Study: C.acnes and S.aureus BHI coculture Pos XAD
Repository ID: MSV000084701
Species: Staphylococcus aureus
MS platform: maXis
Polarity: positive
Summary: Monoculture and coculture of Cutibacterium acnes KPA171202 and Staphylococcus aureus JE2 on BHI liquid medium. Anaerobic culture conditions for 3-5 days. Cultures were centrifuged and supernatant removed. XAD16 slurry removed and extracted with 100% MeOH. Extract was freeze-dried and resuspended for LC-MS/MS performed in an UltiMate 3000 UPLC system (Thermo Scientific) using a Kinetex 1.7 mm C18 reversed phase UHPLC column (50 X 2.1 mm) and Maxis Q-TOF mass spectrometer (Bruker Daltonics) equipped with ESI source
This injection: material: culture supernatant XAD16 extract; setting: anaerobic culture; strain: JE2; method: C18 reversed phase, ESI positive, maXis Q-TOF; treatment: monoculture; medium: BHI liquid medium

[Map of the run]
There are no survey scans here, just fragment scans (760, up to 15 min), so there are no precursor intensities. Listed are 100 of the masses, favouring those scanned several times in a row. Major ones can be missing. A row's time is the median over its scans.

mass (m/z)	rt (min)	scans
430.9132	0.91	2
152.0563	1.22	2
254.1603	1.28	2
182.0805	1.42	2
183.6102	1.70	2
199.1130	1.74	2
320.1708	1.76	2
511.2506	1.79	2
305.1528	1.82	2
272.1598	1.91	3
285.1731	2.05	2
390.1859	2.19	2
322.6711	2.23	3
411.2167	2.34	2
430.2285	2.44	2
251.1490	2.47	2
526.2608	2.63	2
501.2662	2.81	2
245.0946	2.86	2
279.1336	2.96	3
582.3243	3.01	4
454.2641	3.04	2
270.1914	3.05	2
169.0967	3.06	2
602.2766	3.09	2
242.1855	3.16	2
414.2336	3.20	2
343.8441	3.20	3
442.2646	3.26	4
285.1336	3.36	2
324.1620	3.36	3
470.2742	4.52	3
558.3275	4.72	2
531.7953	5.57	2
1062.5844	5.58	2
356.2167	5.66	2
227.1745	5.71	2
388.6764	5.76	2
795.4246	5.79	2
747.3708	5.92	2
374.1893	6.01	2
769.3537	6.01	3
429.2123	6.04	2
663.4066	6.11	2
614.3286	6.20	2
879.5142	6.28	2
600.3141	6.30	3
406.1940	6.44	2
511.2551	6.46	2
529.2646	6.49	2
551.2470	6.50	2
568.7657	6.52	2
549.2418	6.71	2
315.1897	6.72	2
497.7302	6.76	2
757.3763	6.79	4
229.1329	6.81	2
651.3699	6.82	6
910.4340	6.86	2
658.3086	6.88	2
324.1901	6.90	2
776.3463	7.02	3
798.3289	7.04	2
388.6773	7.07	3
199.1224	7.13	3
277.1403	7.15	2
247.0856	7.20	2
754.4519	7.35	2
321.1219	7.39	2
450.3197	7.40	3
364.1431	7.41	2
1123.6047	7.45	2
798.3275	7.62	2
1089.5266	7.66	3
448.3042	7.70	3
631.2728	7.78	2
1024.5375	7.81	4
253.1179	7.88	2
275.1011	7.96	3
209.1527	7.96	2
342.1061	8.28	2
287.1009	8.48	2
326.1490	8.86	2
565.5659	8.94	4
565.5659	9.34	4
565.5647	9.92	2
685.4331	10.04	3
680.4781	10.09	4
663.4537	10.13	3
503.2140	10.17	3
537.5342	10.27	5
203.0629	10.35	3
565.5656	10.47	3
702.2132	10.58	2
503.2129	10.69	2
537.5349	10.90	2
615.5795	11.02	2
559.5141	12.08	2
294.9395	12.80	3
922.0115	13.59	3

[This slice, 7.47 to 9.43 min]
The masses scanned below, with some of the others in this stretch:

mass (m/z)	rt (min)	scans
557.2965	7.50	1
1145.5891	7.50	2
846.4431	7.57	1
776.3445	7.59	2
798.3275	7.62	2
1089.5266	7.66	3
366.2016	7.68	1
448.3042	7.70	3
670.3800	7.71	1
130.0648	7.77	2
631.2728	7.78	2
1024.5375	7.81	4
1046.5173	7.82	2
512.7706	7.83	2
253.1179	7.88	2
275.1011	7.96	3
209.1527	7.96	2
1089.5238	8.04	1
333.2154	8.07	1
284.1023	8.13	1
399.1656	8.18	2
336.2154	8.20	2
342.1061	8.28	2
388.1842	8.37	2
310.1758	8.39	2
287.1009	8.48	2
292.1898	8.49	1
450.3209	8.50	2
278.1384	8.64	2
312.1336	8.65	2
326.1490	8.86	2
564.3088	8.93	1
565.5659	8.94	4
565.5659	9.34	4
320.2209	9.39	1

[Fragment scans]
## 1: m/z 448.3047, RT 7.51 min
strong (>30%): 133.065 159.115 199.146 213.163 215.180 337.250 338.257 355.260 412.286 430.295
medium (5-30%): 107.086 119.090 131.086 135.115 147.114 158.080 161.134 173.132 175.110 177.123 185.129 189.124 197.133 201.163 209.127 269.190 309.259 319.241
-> The ion is C26H42NO5+. A better scan would help confirm this.

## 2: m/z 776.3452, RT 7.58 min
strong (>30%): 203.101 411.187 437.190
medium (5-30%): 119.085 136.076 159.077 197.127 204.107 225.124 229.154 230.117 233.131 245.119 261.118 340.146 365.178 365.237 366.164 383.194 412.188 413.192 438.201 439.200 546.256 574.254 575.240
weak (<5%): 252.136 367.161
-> Likely formula C35H49N7O13 ([M+H]+, ion C35H50N7O13+). (p = 0.87). Likely class: Polypeptides.
Peak formulas, by exact mass:
m/z 119.085 C9H11+
m/z 136.076 C8H10NO+
m/z 159.077 C6H11N2O3+
m/z 197.127 C10H17N2O2+
m/z 203.101 C8H15N2O4+
m/z 225.124 C14H15N3+•
m/z 229.154 C11H21N2O3+
m/z 230.117 C14H16NO2+
m/z 233.131 C18H17+
m/z 261.118 C9H17N4O5+
m/z 365.178 C16H29O9+
m/z 383.194 C22H27N2O4+
m/z 411.187 C18H27N4O7+
m/z 574.254 C32H36N3O7+
m/z 575.240 C25H39N2O13+

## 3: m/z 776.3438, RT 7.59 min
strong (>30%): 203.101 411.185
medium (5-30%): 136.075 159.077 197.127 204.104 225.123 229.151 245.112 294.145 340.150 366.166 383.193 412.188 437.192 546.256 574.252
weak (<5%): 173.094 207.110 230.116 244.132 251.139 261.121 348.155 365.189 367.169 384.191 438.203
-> Likely formula C35H49N7O13 ([M+H]+, ion C35H50N7O13+). (p = 0.87). Likely class: Polypeptides.
Peak formulas, by exact mass:
m/z 136.075 C8H10NO+
m/z 159.077 C6H11N2O3+
m/z 197.127 C10H17N2O2+
m/z 203.101 C8H15N2O4+
m/z 225.123 C11H17N2O3+
m/z 261.121 C14H17N2O3+
m/z 294.145 C15H16N7+
m/z 366.166 C18H20N7O2+
m/z 438.203 C12H32N5O12+
m/z 574.252 C32H36N3O7+

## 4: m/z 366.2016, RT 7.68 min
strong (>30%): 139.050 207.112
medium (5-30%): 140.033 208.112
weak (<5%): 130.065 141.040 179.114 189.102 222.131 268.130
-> Likely formula C18H27N3O5 ([M+H]+, ion C18H28N3O5+). (p = 0.96). Likely class: Carboxylic acids and derivatives.
Peak formulas, by exact mass:
m/z 139.050 C6H7N2O2+
m/z 140.033 C6H6NO3+
m/z 189.102 C11H13N2O+
m/z 207.112 C11H15N2O2+
m/z 208.112 C15H14N+

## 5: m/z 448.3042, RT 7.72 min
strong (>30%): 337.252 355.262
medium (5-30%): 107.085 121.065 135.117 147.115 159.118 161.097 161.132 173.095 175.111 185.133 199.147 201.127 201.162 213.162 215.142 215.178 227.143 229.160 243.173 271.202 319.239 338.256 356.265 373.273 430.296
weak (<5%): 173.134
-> The ion is C26H42NO5+. (p = 1.00). Likely class: Steroids and steroid derivatives.
Peak formulas, by exact mass:
m/z 107.085 C8H11+
m/z 121.065 C8H9O+
m/z 135.117 C10H15+
m/z 161.132 C12H17+
m/z 173.095 C12H13O+
m/z 175.111 C12H15O+
m/z 199.147 C15H19+
m/z 201.127 C14H17O+
m/z 213.162 C16H21+
m/z 215.142 C15H19O+
m/z 215.178 C16H23+
m/z 227.143 C16H19O+
m/z 243.173 C17H23O+
m/z 337.252 C24H33O+
m/z 355.262 C24H35O2+
m/z 373.273 C24H37O3+

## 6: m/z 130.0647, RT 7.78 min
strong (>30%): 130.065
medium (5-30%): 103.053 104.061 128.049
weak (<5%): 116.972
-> The ion is C9H8N+. (p = 1.00).
Peak formulas, by exact mass:
m/z 103.053 C8H7+
m/z 104.061 C8H8+•
m/z 130.065 C9H8N+ precursor

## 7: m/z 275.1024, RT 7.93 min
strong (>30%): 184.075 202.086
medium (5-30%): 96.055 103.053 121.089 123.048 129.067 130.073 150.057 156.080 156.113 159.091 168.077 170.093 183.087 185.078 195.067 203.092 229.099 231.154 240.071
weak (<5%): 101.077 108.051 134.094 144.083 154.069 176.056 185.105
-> Formula candidates: C14H15N2O4+ 0.86. The first would be C14H14N2O4 as [M+H]+. Under C14H15N2O4+: assigned product ions: 202.086 C12H12NO2+, 184.075 C12H10NO+, 159.091 C10H11N2+, 156.080 C11H10N+, 103.053 C8H7+. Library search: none.

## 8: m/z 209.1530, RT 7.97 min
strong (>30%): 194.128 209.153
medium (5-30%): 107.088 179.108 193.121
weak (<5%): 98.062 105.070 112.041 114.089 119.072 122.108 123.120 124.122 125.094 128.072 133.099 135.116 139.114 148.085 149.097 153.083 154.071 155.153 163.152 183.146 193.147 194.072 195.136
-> The ion is C13H21O2+. A better scan would help confirm this.

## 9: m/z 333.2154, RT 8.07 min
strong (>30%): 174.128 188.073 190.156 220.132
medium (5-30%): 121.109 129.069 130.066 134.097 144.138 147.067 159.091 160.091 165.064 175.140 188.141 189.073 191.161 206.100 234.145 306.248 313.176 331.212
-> By mass alone: 159.091 C10H11N2+, 144.138 C8H18NO+, 129.069 C10H9+. Possible markers: 159.091 (tryptophan immonium). Formula: undetermined. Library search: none.

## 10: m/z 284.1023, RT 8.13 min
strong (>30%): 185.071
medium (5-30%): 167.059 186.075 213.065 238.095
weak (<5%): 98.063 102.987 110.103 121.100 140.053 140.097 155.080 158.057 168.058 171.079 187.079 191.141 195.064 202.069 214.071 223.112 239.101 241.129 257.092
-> Likely formula C15H13N3O3 ([M+H]+, ion C15H14N3O3+). A better scan would help confirm this. (p = 0.91).
Structure candidates for C15H13N3O3 [M+H]+, most likely first:
0.26 2-(9H-pyrido[3,4-b]indole-3-carbonylamino)propanoic acid, CC(NC(=O)c1cc2c(cn1)[nH]c1ccccc12)C(=O)O
0.13 CC(NC(=O)c1nccc2c1[nH]c1ccccc12)C(=O)O (in silico)
0.61 something else
Peak formulas, by exact mass:
m/z 167.059 C11H7N2+
m/z 185.071 C11H9N2O+
m/z 213.065 C12H9N2O2+

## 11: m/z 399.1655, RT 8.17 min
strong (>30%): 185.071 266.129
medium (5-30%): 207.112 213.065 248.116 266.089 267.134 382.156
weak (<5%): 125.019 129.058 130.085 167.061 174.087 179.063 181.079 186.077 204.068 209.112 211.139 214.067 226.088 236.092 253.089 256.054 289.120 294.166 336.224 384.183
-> Likely formula C20H22N4O5 ([M+H]+, ion C20H23N4O5+). A better scan would help confirm this. (p = 0.92).
Structure candidates for C20H22N4O5 [M+H]+, most likely first:
0.18 CC(C)C(NC(=O)c1cc2c(cn1)[nH]c1ccccc12)C(=O)NC(CO)C(=O)O (in silico)
0.82 something else
Peak formulas, by exact mass:
m/z 185.071 C11H9N2O+
m/z 207.112 C11H15N2O2+
m/z 213.065 C12H9N2O2+

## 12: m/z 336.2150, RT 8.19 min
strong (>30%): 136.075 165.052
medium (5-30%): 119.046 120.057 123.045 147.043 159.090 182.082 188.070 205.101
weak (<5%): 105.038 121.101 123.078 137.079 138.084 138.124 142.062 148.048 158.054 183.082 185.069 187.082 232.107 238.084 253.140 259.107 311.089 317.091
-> [M+H]+ of C19H29NO4; a weak lead is C10:0 N-Acyl Tyrosine, CCCCCCCCCC(=O)NC(Cc1ccc(O)cc1)C(=O)O or something close to it. A better scan would help confirm this. (p = 0.69).
Structure candidates for C19H29NO4 [M+H]+, most likely first:
0.39 C10:0 N-Acyl Tyrosine, CCCCCCCCCC(=O)NC(Cc1ccc(O)cc1)C(=O)O
0.61 something else
Peak formulas, by exact mass:
m/z 136.075 C8H10NO+
m/z 147.043 C9H7O2+
m/z 205.101 C16H13+

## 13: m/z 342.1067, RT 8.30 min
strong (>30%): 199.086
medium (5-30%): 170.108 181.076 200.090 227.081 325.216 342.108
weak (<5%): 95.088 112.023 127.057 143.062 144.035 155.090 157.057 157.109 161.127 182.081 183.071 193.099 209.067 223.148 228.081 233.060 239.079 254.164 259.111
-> Likely formula C17H15N3O5 ([M+H]+, ion C17H16N3O5+). A better scan would help confirm this. (p = 0.82).
Structure candidates for C17H15N3O5 [M+H]+, most likely first:
0.14 Cc1nc(C(=O)NC(CC(=O)O)C(=O)O)cc2c1[nH]c1ccccc12 (in silico)
0.86 something else
Peak formulas, by exact mass:
m/z 181.076 C12H9N2+
m/z 199.086 C12H11N2O+
m/z 227.081 C13H11N2O2+
m/z 342.108 C17H16N3O5+ precursor

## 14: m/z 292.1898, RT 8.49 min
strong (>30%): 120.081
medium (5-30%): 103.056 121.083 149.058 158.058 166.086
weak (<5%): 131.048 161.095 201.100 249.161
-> Likely formula C17H25NO3 ([M+H]+, ion C17H26NO3+). (p = 0.92). Likely class: Carboxylic acids and derivatives. A better scan would help confirm this.
Peak formulas, by exact mass:
m/z 120.081 C8H10N+
m/z 166.086 C9H12NO2+

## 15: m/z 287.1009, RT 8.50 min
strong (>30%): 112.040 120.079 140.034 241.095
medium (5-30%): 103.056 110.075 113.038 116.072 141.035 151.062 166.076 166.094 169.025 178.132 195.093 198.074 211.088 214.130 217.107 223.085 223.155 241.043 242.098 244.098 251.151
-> Neutral losses: CH2O2 to 241.095, CH2O2 + H2O to 223.085. By mass alone: 140.034 C6H6NO3+, 113.038 C9H5+. Formula: undetermined. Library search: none.

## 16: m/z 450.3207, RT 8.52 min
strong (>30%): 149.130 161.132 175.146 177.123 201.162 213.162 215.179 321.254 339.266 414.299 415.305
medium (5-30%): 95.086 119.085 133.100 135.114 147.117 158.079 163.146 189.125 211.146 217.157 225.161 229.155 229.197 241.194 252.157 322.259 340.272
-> The ion is C26H44NO5+. A better scan would help confirm this.

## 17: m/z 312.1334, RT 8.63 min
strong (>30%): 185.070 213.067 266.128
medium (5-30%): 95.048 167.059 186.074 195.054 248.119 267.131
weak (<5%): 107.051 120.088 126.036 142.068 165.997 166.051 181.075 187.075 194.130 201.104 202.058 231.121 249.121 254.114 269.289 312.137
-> Likely formula C17H17N3O3 ([M+H]+, ion C17H18N3O3+). A better scan would help confirm this. (p = 0.93).
Structure candidates for C17H17N3O3 [M+H]+, most likely first:
0.28 CC(C)C(NC(=O)c1cc2c(cn1)[nH]c1ccccc12)C(=O)O
0.08 CC(C)C(NC(=O)c1nccc2c1[nH]c1ccccc12)C(=O)O (in silico)
0.64 something else
Peak formulas, by exact mass:
m/z 95.048 C6H7O+
m/z 167.059 C11H7N2+
m/z 185.070 C11H9N2O+
m/z 195.054 C12H7N2O+
m/z 266.128 C16H16N3O+

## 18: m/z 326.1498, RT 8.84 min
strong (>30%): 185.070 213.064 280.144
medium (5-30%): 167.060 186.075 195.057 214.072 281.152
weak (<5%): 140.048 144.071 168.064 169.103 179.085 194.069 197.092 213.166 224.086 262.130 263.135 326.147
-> [M+H]+ of C18H19N3O3; a weak lead is CC(C)CC(NC(=O)c1cc2c(cn1)[nH]c1ccccc12)C(=O)O or something close to it. (p = 0.51). Likely class: Carboxylic acids and derivatives.
Peak formulas, by exact mass:
m/z 167.060 C11H7N2+
m/z 185.070 C11H9N2O+
m/z 213.064 C12H9N2O2+
m/z 280.144 C17H18N3O+
m/z 281.152 C17H19N3O+•
m/z 326.147 C18H20N3O3+ precursor

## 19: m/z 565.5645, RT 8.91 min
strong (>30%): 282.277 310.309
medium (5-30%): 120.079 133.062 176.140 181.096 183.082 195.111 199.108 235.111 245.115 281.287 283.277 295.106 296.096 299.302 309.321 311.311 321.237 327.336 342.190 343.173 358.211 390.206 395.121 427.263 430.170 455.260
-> Ion formula probably C36H73N2O2+. (p = 0.79).
Structure candidates for C36H72N2O2 [M+H]+, most likely first:
0.15 N-[2-(hexadecanoylamino)ethyl]octadecanamide, CCCCCCCCCCCCCCCCCC(=O)NCCNC(=O)CCCCCCCCCCCCCCC
0.07 N-[4-(hexadecanoylamino)butyl]hexadecanamide, CCCCCCCCCCCCCCCC(=O)NCCCCNC(=O)CCCCCCCCCCCCCCC
0.78 something else
Peak formulas, by exact mass:
m/z 282.277 C18H36NO+
m/z 310.309 C20H40NO+
m/z 327.336 C20H43N2O+

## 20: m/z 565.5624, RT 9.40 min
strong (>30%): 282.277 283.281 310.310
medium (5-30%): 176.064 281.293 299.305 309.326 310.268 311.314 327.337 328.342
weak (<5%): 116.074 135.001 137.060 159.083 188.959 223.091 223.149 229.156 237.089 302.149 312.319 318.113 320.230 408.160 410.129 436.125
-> [M+H]+ of C36H72N2O2; a weak lead is N-[2-(hexadecanoylamino)ethyl]octadecanamide, CCCCCCCCCCCCCCCCCC(=O)NCCNC(=O)CCCCCCCCCCCCCCC or something close to it. A better scan would help confirm this. (p = 0.63).
Peak formulas, by exact mass:
m/z 281.293 C18H37N2+
m/z 282.277 C18H36NO+
m/z 299.305 C18H39N2O+
m/z 309.326 C20H41N2+
m/z 310.310 C20H40NO+

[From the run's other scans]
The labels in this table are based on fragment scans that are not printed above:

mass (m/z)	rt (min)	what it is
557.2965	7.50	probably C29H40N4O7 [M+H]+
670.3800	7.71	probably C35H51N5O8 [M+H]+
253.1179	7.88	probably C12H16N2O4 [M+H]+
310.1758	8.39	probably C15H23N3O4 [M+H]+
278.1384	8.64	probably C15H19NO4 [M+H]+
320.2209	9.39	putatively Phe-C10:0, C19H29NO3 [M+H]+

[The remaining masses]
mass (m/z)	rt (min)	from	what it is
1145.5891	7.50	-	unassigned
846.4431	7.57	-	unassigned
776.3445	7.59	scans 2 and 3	probably C35H49N7O13 [M+H]+
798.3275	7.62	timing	probably [M+Na]+ of the molecule that gives 776.3445 (C35H49N7O13)
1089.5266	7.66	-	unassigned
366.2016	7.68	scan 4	probably C18H27N3O5 [M+H]+
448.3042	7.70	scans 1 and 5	probably C26H42NO5+
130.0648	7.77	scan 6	C9H8N+
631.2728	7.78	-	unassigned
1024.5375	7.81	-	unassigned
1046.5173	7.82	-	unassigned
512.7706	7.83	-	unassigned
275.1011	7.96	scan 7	unassigned
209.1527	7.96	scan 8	probably C13H21O2+
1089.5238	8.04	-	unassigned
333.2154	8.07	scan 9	unassigned
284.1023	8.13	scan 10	probably C15H13N3O3 [M+H]+
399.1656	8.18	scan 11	probably C20H22N4O5 [M+H]+
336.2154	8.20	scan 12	tentatively C10:0 N-Acyl Tyrosine or an isomer, C19H29NO4 [M+H]+
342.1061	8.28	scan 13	probably C17H15N3O5 [M+H]+
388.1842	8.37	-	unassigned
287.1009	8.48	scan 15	unassigned
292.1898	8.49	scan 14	probably C17H25NO3 [M+H]+
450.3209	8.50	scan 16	probably C26H44NO5+
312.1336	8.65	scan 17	probably C17H17N3O3 [M+H]+
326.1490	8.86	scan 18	tentatively CC(C)CC(NC(=O)c1cc2c(cn1)[nH]c1ccccc12)C(=O)O or an isomer, C18H19N3O3 [M+H]+
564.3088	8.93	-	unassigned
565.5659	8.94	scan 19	tentatively C36H73N2O2+
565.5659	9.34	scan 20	tentatively N-[2-(hexadecanoylamino)ethyl]octadecanamide or an isomer, C36H72N2O2 [M+H]+, usually a lab contaminant

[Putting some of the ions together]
- At 7.59 min, 2 masses probably come from one molecule, C35H49N7O13: 776.3445 [M+H]+ and 798.3275 [M+Na]+.